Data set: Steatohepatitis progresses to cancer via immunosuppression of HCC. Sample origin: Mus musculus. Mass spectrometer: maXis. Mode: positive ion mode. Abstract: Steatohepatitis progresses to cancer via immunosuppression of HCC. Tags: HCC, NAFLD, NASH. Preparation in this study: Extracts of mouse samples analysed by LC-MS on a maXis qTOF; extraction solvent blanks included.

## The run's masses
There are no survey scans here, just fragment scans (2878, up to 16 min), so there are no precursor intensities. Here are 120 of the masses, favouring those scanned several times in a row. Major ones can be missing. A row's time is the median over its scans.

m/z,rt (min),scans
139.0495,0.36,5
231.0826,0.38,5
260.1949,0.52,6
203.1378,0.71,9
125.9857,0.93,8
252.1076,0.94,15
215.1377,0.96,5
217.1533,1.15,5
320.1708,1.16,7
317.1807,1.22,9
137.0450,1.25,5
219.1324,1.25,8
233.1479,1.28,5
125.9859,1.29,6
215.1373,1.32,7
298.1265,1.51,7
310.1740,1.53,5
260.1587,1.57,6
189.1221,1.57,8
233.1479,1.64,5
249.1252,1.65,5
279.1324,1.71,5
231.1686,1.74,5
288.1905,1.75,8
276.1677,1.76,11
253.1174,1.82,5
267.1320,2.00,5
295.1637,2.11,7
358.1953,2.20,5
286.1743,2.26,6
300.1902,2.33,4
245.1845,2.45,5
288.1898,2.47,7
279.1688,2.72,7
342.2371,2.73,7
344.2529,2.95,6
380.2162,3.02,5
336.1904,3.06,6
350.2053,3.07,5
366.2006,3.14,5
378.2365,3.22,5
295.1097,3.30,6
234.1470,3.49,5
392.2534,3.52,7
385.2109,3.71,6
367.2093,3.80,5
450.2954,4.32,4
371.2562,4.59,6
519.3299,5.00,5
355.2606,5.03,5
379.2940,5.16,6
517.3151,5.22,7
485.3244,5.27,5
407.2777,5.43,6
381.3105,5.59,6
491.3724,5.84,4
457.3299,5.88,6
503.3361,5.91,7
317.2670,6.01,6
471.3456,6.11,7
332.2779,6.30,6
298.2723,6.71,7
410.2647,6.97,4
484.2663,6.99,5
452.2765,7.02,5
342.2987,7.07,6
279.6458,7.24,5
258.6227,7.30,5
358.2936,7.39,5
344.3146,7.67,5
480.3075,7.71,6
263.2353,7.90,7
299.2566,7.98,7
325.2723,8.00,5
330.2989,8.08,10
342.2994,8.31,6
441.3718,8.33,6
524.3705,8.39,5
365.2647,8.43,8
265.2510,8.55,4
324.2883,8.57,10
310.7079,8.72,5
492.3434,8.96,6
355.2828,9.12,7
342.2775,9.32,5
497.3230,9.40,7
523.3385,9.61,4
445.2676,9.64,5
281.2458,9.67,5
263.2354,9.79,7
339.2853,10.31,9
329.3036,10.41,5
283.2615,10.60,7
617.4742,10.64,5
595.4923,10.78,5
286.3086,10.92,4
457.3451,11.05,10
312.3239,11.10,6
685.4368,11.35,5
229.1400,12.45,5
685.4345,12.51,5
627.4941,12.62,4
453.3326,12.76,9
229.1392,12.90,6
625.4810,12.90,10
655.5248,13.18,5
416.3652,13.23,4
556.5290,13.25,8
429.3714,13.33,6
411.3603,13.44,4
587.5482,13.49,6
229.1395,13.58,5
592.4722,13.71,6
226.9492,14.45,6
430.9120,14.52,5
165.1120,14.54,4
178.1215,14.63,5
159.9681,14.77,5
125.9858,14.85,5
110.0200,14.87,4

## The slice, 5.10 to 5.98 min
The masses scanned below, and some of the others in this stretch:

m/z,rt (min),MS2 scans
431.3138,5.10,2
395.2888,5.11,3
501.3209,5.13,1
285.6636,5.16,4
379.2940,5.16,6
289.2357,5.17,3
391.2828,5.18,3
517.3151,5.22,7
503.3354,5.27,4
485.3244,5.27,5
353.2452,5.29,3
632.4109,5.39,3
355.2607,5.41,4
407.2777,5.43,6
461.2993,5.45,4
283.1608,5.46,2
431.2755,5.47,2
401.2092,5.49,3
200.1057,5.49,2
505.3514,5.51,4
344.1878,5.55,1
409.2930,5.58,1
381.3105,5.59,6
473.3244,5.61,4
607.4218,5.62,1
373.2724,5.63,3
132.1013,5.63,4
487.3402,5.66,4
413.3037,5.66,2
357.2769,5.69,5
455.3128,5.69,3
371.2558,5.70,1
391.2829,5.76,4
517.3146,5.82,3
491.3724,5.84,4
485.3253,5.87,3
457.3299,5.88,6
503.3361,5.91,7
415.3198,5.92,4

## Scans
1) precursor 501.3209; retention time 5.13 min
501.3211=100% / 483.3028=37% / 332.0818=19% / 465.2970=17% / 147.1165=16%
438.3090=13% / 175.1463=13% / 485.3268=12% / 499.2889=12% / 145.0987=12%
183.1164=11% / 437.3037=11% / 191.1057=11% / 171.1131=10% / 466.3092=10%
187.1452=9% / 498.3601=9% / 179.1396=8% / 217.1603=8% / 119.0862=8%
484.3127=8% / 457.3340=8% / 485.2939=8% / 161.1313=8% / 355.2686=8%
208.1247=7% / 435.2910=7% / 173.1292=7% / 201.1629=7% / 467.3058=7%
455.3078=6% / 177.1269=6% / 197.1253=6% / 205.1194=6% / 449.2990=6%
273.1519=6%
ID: Ion formula probably C30H45O6+.

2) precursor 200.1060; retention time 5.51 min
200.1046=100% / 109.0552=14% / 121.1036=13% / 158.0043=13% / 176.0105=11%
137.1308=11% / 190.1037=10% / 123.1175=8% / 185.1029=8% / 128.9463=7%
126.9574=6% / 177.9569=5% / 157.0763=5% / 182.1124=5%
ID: Ion formula probably C13H14NO+. A better scan would help confirm this.

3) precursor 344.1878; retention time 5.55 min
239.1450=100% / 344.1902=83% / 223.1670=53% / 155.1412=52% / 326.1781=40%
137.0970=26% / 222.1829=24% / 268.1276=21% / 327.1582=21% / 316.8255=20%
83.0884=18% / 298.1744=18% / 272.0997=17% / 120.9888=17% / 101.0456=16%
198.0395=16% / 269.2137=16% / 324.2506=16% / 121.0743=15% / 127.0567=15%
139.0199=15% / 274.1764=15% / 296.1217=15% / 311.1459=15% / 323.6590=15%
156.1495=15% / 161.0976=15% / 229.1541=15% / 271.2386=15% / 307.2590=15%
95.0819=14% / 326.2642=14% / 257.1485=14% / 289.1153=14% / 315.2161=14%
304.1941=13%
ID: The ion is C17H30NO4S+. A better scan would help confirm this.

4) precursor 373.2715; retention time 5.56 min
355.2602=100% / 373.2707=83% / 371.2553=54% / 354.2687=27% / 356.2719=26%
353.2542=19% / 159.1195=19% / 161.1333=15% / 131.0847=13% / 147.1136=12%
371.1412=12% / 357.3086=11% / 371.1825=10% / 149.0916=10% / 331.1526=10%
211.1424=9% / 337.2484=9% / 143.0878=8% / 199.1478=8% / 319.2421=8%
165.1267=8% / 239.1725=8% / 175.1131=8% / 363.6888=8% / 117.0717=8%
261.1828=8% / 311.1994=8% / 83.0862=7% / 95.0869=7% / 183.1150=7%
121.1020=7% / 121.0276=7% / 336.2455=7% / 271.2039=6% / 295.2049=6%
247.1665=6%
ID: The ion is C24H37O3+.

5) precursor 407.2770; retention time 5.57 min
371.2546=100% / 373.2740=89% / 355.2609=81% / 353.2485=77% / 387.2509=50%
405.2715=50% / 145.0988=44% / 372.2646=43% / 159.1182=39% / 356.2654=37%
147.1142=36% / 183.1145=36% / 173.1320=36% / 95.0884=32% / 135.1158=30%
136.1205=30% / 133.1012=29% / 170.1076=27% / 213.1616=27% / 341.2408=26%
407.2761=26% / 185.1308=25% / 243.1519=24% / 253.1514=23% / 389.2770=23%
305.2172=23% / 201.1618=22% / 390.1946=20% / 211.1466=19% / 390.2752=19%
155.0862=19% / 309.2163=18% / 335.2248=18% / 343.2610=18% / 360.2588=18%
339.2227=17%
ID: C24H39O5+; most likely C24H38O5 as [M+H]+. No structure assigned.

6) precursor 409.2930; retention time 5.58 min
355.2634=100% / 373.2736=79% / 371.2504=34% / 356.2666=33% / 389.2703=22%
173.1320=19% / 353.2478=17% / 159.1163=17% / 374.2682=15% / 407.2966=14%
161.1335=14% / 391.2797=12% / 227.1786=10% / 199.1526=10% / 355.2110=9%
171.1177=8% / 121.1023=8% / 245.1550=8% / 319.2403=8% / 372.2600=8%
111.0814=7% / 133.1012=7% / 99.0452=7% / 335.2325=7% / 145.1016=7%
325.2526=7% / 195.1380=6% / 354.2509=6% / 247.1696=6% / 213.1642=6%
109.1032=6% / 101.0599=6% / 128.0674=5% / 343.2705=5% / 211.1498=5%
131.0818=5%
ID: Likely Muricholic acid, CC(CCC(=O)O)C1CCC2C3C(O)C(O)C4CC(O)CCC4(C)C3CCC12C or a close isomer (C24H40O5, [M+H]+). (p = 0.78). Class: Steroids and steroid derivatives.
Ranked candidates for C24H40O5 [M+H]+:
Muricholic acid, CC(CCC(=O)O)C1CCC2C3C(O)C(O)C4CC(O)CCC4(C)C3CCC12C: 0.17
3alpha,11beta,12beta-Trihydroxy-5beta-cholan-24-oic Acid, CC(CCC(=O)O)C1CCC2C3CCC4CC(O)CCC4(C)C3C(O)C(O)C12C: 0.04
3beta,5alpha,6beta-Trihydroxycholan-24-oic Acid, CC(CCC(=O)O)C1CCC2C3CC(O)C4(O)CC(O)CCC4(C)C3CCC12C: 0.03
other: 0.76
Peak assignments:
391.2797 = C24H39O4+ loss of H2O
373.2736 = C24H37O3+ loss of 2 H2O
355.2634 = C24H35O2+ loss of 3 H2O
325.2526 = C23H33O+
319.2403 = C24H31+
247.1696 = C16H23O2+ loss of C8H18O3
213.1642 = C16H21+
195.1380 = C12H19O2+
173.1320 = C13H17+
159.1163 = C12H15+
145.1016 = C11H13+
133.1012 = C10H13+
101.0599 = C5H9O2+

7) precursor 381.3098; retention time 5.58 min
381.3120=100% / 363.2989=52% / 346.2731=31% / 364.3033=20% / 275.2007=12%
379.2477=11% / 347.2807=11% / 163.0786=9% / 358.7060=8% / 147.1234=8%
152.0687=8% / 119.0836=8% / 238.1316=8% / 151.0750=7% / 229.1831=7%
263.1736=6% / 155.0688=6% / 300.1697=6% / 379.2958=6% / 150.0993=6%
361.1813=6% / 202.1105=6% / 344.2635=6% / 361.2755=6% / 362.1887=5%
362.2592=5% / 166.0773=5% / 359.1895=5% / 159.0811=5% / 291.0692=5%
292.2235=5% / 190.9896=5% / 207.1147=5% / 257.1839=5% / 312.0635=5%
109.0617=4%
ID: Ion formula probably C22H41N2O3+. (p = 0.62).
Peak assignments:
381.3120 = C22H41N2O3+ (precursor)
363.2989 = C22H39N2O2+ loss of H2O
346.2731 = C22H36NO2+ loss of H2O + NH3
292.2235 = C18H30NO2+ loss of C4H11NO
257.1839 = C13H25N2O3+ loss of C9H16
207.1147 = C16H15+
155.0688 = C8H11O3+
152.0687 = C8H10NO2+
151.0750 = C9H11O2+
119.0836 = C9H11+

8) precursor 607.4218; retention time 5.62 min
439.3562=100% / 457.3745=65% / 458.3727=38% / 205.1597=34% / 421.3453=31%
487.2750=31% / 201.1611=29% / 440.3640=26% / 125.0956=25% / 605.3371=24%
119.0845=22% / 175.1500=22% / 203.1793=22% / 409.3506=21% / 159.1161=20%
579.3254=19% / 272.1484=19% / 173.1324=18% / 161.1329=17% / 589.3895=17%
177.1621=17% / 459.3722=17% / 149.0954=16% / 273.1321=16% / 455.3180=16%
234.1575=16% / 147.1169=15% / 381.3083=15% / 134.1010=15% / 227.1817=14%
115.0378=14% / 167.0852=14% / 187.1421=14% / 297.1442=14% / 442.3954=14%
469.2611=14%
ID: Ion formula probably C35H59O8+. A better scan would help confirm this.

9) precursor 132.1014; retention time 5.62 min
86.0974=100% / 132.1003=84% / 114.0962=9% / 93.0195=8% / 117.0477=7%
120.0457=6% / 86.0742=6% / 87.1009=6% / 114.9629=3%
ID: The ion is C6H14NO2+. A better scan would help confirm this.

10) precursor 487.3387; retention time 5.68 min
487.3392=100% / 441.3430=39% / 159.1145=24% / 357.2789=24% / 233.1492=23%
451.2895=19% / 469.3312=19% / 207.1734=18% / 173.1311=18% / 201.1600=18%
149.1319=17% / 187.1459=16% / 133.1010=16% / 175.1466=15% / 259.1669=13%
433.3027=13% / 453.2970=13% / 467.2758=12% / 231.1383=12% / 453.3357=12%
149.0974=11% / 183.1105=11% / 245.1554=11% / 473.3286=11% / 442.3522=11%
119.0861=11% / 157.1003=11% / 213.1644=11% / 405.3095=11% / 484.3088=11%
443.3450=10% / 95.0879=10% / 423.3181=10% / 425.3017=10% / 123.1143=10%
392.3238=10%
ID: Ion formula probably C30H47O5+.

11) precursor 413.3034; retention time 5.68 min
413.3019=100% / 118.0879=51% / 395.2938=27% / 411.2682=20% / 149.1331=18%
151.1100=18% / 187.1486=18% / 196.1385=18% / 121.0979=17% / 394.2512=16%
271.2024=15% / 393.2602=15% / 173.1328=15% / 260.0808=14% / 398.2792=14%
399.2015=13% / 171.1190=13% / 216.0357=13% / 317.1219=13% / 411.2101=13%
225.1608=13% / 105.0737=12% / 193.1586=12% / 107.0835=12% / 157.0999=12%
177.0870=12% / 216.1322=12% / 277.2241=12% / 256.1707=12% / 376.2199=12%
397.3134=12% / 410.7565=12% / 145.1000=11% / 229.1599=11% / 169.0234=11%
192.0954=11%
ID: Ion formula probably C27H41O3+. Some main peaks are unassigned, so the spectrum may be mixed.

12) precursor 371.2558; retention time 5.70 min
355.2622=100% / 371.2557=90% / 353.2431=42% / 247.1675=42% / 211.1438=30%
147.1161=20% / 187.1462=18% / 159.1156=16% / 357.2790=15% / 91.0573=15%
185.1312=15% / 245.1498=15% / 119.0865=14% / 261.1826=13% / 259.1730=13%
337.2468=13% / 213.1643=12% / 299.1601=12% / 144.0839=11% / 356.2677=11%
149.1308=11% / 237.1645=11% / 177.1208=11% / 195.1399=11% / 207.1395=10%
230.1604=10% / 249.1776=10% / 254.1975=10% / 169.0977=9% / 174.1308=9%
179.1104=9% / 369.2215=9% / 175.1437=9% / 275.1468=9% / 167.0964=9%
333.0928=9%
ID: The ion is C24H35O3+. May be an in-source fragment.

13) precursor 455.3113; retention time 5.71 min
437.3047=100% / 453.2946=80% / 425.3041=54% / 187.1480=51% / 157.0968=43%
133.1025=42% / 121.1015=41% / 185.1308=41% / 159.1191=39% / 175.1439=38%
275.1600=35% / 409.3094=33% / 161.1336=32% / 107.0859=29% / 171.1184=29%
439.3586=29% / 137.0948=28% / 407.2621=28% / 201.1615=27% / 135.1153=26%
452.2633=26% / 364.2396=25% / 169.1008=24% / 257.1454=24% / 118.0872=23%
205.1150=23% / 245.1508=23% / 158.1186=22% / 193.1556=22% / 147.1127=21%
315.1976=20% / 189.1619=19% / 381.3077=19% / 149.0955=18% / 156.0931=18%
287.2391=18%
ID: Small ions: 169.1008 C13H13+, 121.1015 C9H13+, 107.0859 C8H11+.

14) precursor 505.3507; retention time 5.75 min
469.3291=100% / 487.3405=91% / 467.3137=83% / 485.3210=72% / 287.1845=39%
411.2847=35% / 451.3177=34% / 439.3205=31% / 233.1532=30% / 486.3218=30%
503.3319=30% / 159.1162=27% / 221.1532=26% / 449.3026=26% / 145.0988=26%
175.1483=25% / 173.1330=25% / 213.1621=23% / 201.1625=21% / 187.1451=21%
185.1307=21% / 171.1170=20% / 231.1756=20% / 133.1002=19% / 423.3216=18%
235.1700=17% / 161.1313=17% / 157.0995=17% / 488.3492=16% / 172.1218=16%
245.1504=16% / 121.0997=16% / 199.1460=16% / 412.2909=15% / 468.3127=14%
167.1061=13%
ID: The ion is C30H49O6+. (p = 1.00).
Peak assignments:
487.3405 = C30H47O5+ loss of H2O
469.3291 = C30H45O4+ loss of 2 H2O
451.3177 = C30H43O3+ loss of 3 H2O
439.3205 = C29H43O3+
423.3216 = C29H43O2+
411.2847 = C27H39O3+
287.1845 = C15H27O5+
245.1504 = C16H21O2+
233.1532 = C15H21O2+
221.1532 = C14H21O2+
213.1621 = C16H21+
201.1625 = C15H21+
199.1460 = C15H19+
185.1307 = C14H17+
175.1483 = C13H19+
173.1330 = C13H17+
171.1170 = C13H15+
167.1061 = C10H15O2+
161.1313 = C12H17+
159.1162 = C12H15+
157.0995 = C12H13+
133.1002 = C10H13+
121.0997 = C9H13+

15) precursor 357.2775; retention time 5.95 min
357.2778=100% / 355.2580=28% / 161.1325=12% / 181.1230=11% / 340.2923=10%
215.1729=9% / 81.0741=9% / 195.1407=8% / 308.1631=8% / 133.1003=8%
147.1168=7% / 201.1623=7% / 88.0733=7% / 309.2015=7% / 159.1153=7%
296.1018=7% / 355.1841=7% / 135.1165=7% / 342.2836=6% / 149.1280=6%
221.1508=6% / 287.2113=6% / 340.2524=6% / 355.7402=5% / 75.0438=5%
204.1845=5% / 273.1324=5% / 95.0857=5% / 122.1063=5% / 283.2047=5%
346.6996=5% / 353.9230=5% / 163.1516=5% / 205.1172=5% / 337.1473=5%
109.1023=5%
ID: Ion formula probably C24H37O2+.

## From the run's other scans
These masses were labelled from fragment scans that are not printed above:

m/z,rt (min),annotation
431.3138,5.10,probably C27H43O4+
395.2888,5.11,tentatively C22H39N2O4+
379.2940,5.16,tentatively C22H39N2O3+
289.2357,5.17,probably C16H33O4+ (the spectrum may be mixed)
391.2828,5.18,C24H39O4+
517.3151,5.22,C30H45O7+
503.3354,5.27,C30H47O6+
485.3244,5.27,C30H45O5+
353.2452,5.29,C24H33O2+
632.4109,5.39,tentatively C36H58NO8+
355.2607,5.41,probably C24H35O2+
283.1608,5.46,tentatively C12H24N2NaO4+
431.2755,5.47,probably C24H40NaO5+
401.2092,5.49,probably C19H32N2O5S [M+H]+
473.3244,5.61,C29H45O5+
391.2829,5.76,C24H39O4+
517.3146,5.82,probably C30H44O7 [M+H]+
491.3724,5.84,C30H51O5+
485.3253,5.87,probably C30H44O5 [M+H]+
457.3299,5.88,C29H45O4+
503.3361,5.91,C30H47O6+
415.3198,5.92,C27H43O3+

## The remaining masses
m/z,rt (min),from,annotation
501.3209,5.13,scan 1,tentatively C30H45O6+
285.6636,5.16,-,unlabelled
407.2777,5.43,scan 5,probably C24H38O5 [M+H]+
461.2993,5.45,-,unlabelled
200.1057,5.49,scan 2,tentatively C13H14NO+
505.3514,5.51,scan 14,C30H49O6+
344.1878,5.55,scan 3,probably C17H30NO4S+
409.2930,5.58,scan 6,"likely Muricholic acid or an isomer, C24H40O5 [M+H]+"
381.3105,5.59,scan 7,tentatively C22H41N2O3+
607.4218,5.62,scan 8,tentatively C35H59O8+
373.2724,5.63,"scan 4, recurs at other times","probably C24H37O3+ (perhaps background, or a peak's tail)"
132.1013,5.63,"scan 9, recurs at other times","probably C6H14NO2+ (perhaps background, or a peak's tail)"
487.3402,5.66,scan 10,tentatively C30H47O5+
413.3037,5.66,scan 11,tentatively C27H41O3+ (the spectrum may be mixed)
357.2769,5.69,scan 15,tentatively C24H37O2+
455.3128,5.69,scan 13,unlabelled
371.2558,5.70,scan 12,probably C24H35O3+